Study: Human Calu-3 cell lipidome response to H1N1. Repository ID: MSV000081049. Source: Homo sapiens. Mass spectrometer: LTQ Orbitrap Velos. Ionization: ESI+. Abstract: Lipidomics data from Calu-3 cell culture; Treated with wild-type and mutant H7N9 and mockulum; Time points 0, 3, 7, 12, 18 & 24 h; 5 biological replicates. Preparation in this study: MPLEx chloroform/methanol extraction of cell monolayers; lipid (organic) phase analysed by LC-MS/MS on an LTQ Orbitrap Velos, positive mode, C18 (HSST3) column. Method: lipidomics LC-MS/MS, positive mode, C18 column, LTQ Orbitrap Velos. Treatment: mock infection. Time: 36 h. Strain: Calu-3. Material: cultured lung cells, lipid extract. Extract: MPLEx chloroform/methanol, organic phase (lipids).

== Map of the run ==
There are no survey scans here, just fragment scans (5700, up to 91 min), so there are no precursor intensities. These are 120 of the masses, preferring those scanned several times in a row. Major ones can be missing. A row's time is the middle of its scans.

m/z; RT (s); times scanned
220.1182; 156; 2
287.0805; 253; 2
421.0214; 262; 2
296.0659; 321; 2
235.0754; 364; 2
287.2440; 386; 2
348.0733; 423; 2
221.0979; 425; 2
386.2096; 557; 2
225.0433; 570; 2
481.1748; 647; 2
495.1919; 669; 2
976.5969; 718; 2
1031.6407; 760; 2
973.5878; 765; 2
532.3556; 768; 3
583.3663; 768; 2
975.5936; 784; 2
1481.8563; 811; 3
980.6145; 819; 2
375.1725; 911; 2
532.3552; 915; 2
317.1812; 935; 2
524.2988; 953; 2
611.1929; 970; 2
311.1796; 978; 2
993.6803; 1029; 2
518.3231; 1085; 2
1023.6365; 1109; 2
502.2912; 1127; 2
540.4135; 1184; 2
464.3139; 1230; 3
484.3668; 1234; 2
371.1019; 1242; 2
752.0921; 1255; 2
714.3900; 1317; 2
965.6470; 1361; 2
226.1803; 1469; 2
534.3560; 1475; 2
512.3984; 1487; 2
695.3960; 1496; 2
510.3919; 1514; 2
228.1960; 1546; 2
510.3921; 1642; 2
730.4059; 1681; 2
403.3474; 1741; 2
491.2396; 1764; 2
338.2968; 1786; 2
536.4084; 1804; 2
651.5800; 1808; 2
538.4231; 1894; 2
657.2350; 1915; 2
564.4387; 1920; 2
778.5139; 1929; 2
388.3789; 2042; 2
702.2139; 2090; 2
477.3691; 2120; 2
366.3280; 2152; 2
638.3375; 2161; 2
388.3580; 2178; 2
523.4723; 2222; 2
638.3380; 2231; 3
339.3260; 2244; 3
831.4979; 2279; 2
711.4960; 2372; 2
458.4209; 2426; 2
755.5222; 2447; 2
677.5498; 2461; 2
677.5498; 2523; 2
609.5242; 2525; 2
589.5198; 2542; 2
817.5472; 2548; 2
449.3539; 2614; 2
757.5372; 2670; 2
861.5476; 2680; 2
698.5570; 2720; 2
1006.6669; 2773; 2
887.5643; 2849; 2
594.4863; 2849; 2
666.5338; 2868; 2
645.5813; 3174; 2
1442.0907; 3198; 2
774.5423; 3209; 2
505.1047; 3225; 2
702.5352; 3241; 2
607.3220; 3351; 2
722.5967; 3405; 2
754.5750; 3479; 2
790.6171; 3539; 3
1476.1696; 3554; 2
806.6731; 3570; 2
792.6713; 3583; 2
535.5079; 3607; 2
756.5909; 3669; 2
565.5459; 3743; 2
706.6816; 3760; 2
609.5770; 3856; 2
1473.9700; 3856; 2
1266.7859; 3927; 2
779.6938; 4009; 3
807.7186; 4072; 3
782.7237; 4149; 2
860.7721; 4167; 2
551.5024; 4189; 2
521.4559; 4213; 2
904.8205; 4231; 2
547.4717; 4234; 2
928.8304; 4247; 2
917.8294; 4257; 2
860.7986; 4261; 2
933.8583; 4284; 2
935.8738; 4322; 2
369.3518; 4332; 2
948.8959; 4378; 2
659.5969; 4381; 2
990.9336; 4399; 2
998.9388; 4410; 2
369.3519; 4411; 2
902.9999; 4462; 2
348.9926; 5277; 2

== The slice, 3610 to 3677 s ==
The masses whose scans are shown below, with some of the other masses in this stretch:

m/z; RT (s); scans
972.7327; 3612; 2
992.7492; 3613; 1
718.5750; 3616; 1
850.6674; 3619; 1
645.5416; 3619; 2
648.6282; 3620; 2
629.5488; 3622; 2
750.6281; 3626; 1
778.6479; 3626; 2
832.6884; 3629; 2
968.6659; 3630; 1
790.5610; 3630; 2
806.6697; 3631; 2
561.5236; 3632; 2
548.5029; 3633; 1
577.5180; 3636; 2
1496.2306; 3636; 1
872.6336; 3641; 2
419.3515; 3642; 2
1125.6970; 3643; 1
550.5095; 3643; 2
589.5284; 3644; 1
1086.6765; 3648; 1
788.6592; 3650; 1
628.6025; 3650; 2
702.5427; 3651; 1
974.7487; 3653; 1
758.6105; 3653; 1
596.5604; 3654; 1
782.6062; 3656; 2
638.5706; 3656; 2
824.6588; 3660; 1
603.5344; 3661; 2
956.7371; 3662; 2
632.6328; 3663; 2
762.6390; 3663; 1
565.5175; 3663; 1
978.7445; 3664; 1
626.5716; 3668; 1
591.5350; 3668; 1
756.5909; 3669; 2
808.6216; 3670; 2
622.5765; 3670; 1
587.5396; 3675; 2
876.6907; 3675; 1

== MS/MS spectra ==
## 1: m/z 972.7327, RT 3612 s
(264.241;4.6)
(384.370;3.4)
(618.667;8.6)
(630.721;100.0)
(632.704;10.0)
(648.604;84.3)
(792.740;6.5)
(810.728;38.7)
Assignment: The ion is C54H102NO13+. This scan alone may not settle the call.
Assigned peaks:
632.704: C44H90N+
792.740: C50H98NO5+ loss of C4H4O8

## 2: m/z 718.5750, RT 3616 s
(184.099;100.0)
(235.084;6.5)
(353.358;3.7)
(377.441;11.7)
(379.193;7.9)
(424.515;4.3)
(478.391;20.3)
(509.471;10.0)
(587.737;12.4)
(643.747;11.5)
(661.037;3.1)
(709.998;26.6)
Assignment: Best ion formula, uncertain: C40H81NO7P+. This scan alone may not settle the call.

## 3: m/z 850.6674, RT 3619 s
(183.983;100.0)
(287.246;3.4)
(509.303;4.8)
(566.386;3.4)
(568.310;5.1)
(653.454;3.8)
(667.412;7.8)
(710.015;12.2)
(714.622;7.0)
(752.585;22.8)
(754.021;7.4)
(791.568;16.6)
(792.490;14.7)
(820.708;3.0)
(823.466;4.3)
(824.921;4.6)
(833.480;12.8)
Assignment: Best ion formula, uncertain: C50H93NO7P+. This scan alone may not settle the call.

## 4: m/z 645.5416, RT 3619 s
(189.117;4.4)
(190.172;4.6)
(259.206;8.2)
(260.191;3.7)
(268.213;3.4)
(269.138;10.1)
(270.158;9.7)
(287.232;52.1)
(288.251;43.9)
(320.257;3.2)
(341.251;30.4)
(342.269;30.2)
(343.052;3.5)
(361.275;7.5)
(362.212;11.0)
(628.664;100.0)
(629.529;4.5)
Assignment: The ion is C41H73O5+. This scan alone may not settle the call. Some main peaks are unassigned, so the spectrum may be mixed.

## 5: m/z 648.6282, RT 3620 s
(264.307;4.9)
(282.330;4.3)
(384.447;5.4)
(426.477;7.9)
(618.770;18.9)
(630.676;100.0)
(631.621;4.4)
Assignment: The ion is C42H82NO3+. This scan alone may not settle the call. Some main peaks are unassigned, so the spectrum may be mixed.

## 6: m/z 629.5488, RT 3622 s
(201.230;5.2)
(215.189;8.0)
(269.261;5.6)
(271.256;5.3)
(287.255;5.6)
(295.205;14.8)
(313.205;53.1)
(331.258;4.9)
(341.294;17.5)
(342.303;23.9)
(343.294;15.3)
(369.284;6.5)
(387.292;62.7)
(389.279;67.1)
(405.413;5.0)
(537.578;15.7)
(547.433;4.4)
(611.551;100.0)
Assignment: The ion is C41H73O4+. This scan alone may not settle the call. Some main peaks are unassigned, so the spectrum may be mixed.

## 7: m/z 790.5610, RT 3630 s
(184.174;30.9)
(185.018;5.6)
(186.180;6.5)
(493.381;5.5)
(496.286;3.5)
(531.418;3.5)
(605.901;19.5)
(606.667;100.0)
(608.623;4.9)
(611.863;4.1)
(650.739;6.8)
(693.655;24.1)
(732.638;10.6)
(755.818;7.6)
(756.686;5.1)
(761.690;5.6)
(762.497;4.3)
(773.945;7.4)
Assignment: The ion is C42H81NO10P+. This scan alone may not settle the call. Some main peaks are unassigned, so the spectrum may be mixed.

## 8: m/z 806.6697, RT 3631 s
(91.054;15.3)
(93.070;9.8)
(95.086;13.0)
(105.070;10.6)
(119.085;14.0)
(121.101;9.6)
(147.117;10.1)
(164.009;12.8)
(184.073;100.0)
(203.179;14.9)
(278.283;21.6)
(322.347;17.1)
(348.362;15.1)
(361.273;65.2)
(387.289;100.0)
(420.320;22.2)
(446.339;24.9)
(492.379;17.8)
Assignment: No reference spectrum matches. No confident formula. Fragments with one fitting formula: 147.117 C11H15+, 121.101 C9H13+, 119.085 C9H11+, 105.070 C8H9+, 95.086 C7H11+, 93.070 C7H9+, 91.054 C7H7+.

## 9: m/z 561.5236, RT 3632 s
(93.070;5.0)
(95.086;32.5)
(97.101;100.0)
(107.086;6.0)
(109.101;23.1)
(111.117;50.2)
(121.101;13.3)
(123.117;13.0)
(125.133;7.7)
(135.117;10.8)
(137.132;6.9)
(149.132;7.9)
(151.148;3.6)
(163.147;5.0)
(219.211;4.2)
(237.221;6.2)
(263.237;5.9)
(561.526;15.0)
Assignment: Best ion formula, uncertain: C37H69O3+. This ion alone may not settle the call.
Assigned peaks:
93.070: C7H9+
95.086: C7H11+
97.101: C7H13+
107.086: C8H11+
109.101: C8H13+
111.117: C8H15+
121.101: C9H13+
123.117: C9H15+
125.133: C9H17+
135.117: C10H15+
137.132: C10H17+
149.132: C11H17+
163.147: C12H19+
219.211: C16H27+
237.221: C16H29O+
263.237: C18H31O+
561.526: C37H69O3+ (precursor)

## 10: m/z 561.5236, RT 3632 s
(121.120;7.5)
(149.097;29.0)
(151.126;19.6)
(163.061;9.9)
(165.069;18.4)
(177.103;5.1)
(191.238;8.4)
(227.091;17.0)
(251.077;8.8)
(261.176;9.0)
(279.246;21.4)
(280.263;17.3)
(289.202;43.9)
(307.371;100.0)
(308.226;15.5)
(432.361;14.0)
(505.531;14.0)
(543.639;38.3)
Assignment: Best ion formula, uncertain: C37H69O3+. This ion alone may not settle the call. Some main peaks are unassigned, so the spectrum may be mixed.

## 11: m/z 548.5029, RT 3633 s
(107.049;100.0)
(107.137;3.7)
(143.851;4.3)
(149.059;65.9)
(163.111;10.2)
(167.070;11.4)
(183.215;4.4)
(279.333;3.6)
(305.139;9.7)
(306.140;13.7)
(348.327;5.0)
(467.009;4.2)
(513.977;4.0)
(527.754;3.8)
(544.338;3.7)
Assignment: [M+NH4]+ of C35H62O3; probably Irganox 1076, CCCCCCCCCCCCCCCCCCOC(=O)CCc1cc(C(C)(C)C)c(O)c(C(C)(C)C)c1 or a near isomer. Class: Fatty Acyls.
Assigned peaks:
107.049: C7H7O+
149.059: C9H9O2+
163.111: C11H15O+
167.070: C9H11O3+
348.327: C23H42NO+

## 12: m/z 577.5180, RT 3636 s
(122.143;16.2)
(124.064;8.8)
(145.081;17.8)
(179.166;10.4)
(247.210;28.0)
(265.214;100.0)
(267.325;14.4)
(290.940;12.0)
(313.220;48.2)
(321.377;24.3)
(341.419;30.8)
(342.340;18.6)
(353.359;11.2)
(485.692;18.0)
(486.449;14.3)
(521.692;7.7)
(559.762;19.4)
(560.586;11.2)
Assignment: The ion is C37H69O4+. This scan alone may not settle the call.

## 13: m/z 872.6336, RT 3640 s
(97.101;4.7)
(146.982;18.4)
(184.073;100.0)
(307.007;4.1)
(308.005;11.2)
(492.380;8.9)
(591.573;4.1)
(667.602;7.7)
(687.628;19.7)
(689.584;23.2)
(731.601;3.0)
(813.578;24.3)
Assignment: Likely formula C48H90NO10P ([M+H]+, ion C48H91NO10P+).
Assigned peaks:
97.101: C7H13+
184.073: C5H15NO4P+
492.380: C26H55NO5P+
591.573: C39H75O3+
667.602: C45H79O3+
687.628: C45H83O4+ loss of C3H8NO6P

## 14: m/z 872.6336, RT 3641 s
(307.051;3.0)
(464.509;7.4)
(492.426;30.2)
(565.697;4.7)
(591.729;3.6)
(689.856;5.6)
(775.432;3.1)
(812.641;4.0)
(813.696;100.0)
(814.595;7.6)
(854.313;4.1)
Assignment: Best ion formula, uncertain: C48H91NO10P+. This scan alone may not settle the call. Some main peaks are unassigned, so the spectrum may be mixed.

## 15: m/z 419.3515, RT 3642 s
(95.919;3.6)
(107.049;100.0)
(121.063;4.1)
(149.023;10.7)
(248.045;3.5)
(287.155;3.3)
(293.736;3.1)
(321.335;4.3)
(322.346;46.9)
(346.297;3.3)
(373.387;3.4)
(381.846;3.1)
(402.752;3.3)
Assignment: Best ion formula, uncertain: C27H47O3+. This scan alone may not settle the call.
Assigned peaks:
107.049: C7H7O+
Structure candidates for C27H46O3 [M+H]+, most likely first:
7alpha,25-dihydroxycholesterol, CC(CCCC(C)(C)O)C1CCC2C3C(O)C=C4CC(O)CCC4(C)C3CCC12C (0.08)
cholest-5-ene-3beta,7alpha,26-triol, CC(CO)CCCC(C)C1CCC2C3C(O)C=C4CC(O)CCC4(C)C3CCC12C (0.04)
none of these (0.88)

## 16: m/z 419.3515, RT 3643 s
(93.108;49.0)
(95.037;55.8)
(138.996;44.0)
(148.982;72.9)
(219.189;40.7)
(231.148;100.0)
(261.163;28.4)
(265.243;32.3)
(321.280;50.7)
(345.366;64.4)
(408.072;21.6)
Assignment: Best ion formula, uncertain: C27H47O3+. This scan alone may not settle the call.

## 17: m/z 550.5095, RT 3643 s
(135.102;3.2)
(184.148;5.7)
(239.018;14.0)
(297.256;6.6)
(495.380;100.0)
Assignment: Best ion formula, uncertain: C35H66NO3+. The selected precursor is its M+2 isotope peak.

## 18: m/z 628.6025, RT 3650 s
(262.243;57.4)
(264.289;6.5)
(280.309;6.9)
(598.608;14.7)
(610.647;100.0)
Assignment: The ion is C42H78NO2+. This scan alone may not settle the call. Some main peaks are unassigned, so the spectrum may be mixed.

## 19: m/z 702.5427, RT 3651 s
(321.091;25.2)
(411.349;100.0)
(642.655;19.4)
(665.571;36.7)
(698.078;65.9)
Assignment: Likely the lipid PE 34:0 (C39H78NO8P, [M+H-H2O]+).

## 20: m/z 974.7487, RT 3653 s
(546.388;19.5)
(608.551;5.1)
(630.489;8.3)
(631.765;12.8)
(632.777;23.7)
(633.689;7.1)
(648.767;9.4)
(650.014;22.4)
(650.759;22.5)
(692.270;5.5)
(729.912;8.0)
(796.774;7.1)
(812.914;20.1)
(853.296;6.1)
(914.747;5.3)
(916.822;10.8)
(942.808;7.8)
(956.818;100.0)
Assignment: The ion is C54H104NO13+. This scan alone may not settle the call. Some main peaks are unassigned, so the spectrum may be mixed.

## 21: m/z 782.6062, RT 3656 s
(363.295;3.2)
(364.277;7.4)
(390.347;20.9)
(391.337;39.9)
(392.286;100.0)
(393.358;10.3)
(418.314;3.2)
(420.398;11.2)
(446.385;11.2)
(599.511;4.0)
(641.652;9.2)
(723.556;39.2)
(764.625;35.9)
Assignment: Best ion formula, uncertain: C45H85NO7P+.

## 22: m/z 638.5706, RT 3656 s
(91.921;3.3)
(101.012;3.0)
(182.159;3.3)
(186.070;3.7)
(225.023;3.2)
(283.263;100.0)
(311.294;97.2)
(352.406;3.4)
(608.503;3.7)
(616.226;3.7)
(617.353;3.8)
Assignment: Likely formula C39H72O5 ([M+NH4]+, ion C39H76NO5+).
Assigned peaks:
283.263: C18H35O2+
311.294: C20H39O2+

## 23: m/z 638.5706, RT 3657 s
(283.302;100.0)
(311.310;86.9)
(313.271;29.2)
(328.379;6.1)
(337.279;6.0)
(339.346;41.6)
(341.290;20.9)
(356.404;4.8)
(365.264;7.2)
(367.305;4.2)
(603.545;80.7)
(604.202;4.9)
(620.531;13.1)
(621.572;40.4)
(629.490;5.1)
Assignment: Best ion formula, uncertain: C39H76NO5+.

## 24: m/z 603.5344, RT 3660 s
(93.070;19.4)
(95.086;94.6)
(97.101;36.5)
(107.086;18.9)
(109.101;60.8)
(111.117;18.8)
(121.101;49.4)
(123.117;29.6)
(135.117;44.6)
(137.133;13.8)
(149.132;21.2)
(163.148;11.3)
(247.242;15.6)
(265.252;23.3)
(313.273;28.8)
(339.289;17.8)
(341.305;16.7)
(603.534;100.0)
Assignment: Likely formula C39H72O5 ([M+H-H2O]+, ion C39H71O4+). Class: Glycerolipids.
Assigned peaks:
93.070: C7H9+
95.086: C7H11+
97.101: C7H13+
107.086: C8H11+
109.101: C8H13+
111.117: C8H15+
121.101: C9H13+
123.117: C9H15+
135.117: C10H15+
137.133: C10H17+
149.132: C11H17+
163.148: C12H19+
247.242: C18H31+
265.252: C18H33O+
313.273: C19H37O3+
339.289: C21H39O3+
341.305: C21H41O3+
603.534: C39H71O4+ (precursor)

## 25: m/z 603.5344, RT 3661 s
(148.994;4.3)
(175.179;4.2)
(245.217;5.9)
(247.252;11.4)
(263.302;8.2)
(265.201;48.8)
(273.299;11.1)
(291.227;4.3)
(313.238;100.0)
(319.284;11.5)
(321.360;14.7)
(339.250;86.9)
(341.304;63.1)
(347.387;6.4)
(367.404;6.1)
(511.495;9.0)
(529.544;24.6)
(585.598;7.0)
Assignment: Best ion formula, uncertain: C39H71O4+.

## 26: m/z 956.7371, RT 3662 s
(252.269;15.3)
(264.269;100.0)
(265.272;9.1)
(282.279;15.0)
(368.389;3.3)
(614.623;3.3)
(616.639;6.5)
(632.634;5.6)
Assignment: A weak lead: Hex2Cer 42:1;O2, C54H103NO13, [M+H-H2O]+.
Assigned peaks:
252.269: C17H34N+
264.269: C18H34N+
282.279: C18H36NO+
616.639: C42H82NO+
632.634: C42H82NO2+

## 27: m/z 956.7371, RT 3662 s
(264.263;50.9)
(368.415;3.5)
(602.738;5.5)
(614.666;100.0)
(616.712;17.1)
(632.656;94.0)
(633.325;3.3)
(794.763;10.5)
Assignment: The ion is C54H102NO12+. This scan alone may not settle the call.

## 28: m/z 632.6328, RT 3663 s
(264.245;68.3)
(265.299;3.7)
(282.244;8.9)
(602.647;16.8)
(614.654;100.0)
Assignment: The ion is C42H82NO2+. This scan alone may not settle the call.

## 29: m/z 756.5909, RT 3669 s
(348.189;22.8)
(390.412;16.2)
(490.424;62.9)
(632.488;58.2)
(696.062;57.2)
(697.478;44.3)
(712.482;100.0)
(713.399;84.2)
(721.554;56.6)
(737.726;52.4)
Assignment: Best ion formula, uncertain: C43H83NO7P+.

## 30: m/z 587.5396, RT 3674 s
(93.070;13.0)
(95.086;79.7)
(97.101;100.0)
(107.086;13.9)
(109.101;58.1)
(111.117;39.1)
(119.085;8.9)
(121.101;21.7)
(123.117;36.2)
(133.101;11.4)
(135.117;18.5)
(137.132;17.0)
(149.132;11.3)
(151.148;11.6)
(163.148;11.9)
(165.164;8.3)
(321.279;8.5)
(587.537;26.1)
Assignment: Best ion formula, uncertain: C39H71O3+.
Assigned peaks:
93.070: C7H9+
95.086: C7H11+
97.101: C7H13+
107.086: C8H11+
109.101: C8H13+
111.117: C8H15+
119.085: C9H11+
121.101: C9H13+
123.117: C9H15+
133.101: C10H13+
135.117: C10H15+
137.132: C10H17+
149.132: C11H17+
151.148: C11H19+
163.148: C12H19+
165.164: C12H21+
321.279: C21H37O2+
587.537: C39H71O3+ (precursor)

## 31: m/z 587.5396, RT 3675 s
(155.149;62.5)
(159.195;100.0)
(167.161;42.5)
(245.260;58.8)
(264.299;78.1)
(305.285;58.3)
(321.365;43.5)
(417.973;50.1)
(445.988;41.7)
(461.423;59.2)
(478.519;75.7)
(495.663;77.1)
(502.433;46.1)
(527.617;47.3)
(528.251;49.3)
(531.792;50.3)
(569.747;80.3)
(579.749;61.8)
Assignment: The ion is C39H71O3+. This ion alone may not settle the call.

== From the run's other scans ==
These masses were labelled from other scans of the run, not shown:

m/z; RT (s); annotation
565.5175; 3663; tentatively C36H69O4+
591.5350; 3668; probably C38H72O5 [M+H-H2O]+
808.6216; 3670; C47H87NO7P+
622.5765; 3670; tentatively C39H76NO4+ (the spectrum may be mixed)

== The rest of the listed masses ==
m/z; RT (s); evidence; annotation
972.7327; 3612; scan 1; probably C54H102NO13+
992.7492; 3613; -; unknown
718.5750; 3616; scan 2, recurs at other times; tentatively C40H81NO7P+ (perhaps background, or a peak's tail)
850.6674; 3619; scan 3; tentatively C50H93NO7P+
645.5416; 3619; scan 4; probably C41H73O5+ (the spectrum may be mixed)
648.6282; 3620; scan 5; probably C42H82NO3+ (the spectrum may be mixed)
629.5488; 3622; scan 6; probably C41H73O4+ (the spectrum may be mixed)
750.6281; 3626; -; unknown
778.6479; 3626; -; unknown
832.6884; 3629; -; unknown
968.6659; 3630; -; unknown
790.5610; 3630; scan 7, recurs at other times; probably C42H81NO10P+ (the spectrum may be mixed) (perhaps background, or a peak's tail)
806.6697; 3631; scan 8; unknown
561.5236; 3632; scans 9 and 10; tentatively C37H69O3+
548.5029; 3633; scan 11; likely Irganox 1076 or an isomer, C35H62O3 [M+NH4]+, usually a lab contaminant
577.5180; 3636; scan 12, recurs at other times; probably C37H69O4+ (perhaps background, or a peak's tail)
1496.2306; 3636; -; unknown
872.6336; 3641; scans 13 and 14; probably C48H90NO10P [M+H]+
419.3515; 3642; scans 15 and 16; tentatively C27H47O3+
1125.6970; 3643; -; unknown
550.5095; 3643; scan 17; perhaps an isotope peak of C35H66NO3+
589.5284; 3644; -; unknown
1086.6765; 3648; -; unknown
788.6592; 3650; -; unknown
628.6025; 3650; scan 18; probably C42H78NO2+ (the spectrum may be mixed)
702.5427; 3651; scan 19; likely PE 34:0, C39H78NO8P [M+H-H2O]+
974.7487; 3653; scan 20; probably C54H104NO13+ (the spectrum may be mixed)
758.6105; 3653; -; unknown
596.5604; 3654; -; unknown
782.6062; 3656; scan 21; tentatively C45H85NO7P+
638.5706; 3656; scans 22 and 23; probably C39H72O5 [M+NH4]+
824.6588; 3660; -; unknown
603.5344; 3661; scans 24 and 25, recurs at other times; probably C39H72O5 [M+H-H2O]+ (perhaps background, or a peak's tail)
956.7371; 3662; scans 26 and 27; tentatively Hex2Cer 42:1;O2, C54H103NO13 [M+H-H2O]+
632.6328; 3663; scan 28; probably C42H82NO2+
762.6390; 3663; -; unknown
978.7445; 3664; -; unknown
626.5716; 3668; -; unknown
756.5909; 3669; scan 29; tentatively C43H83NO7P+
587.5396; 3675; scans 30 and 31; tentatively C39H71O3+
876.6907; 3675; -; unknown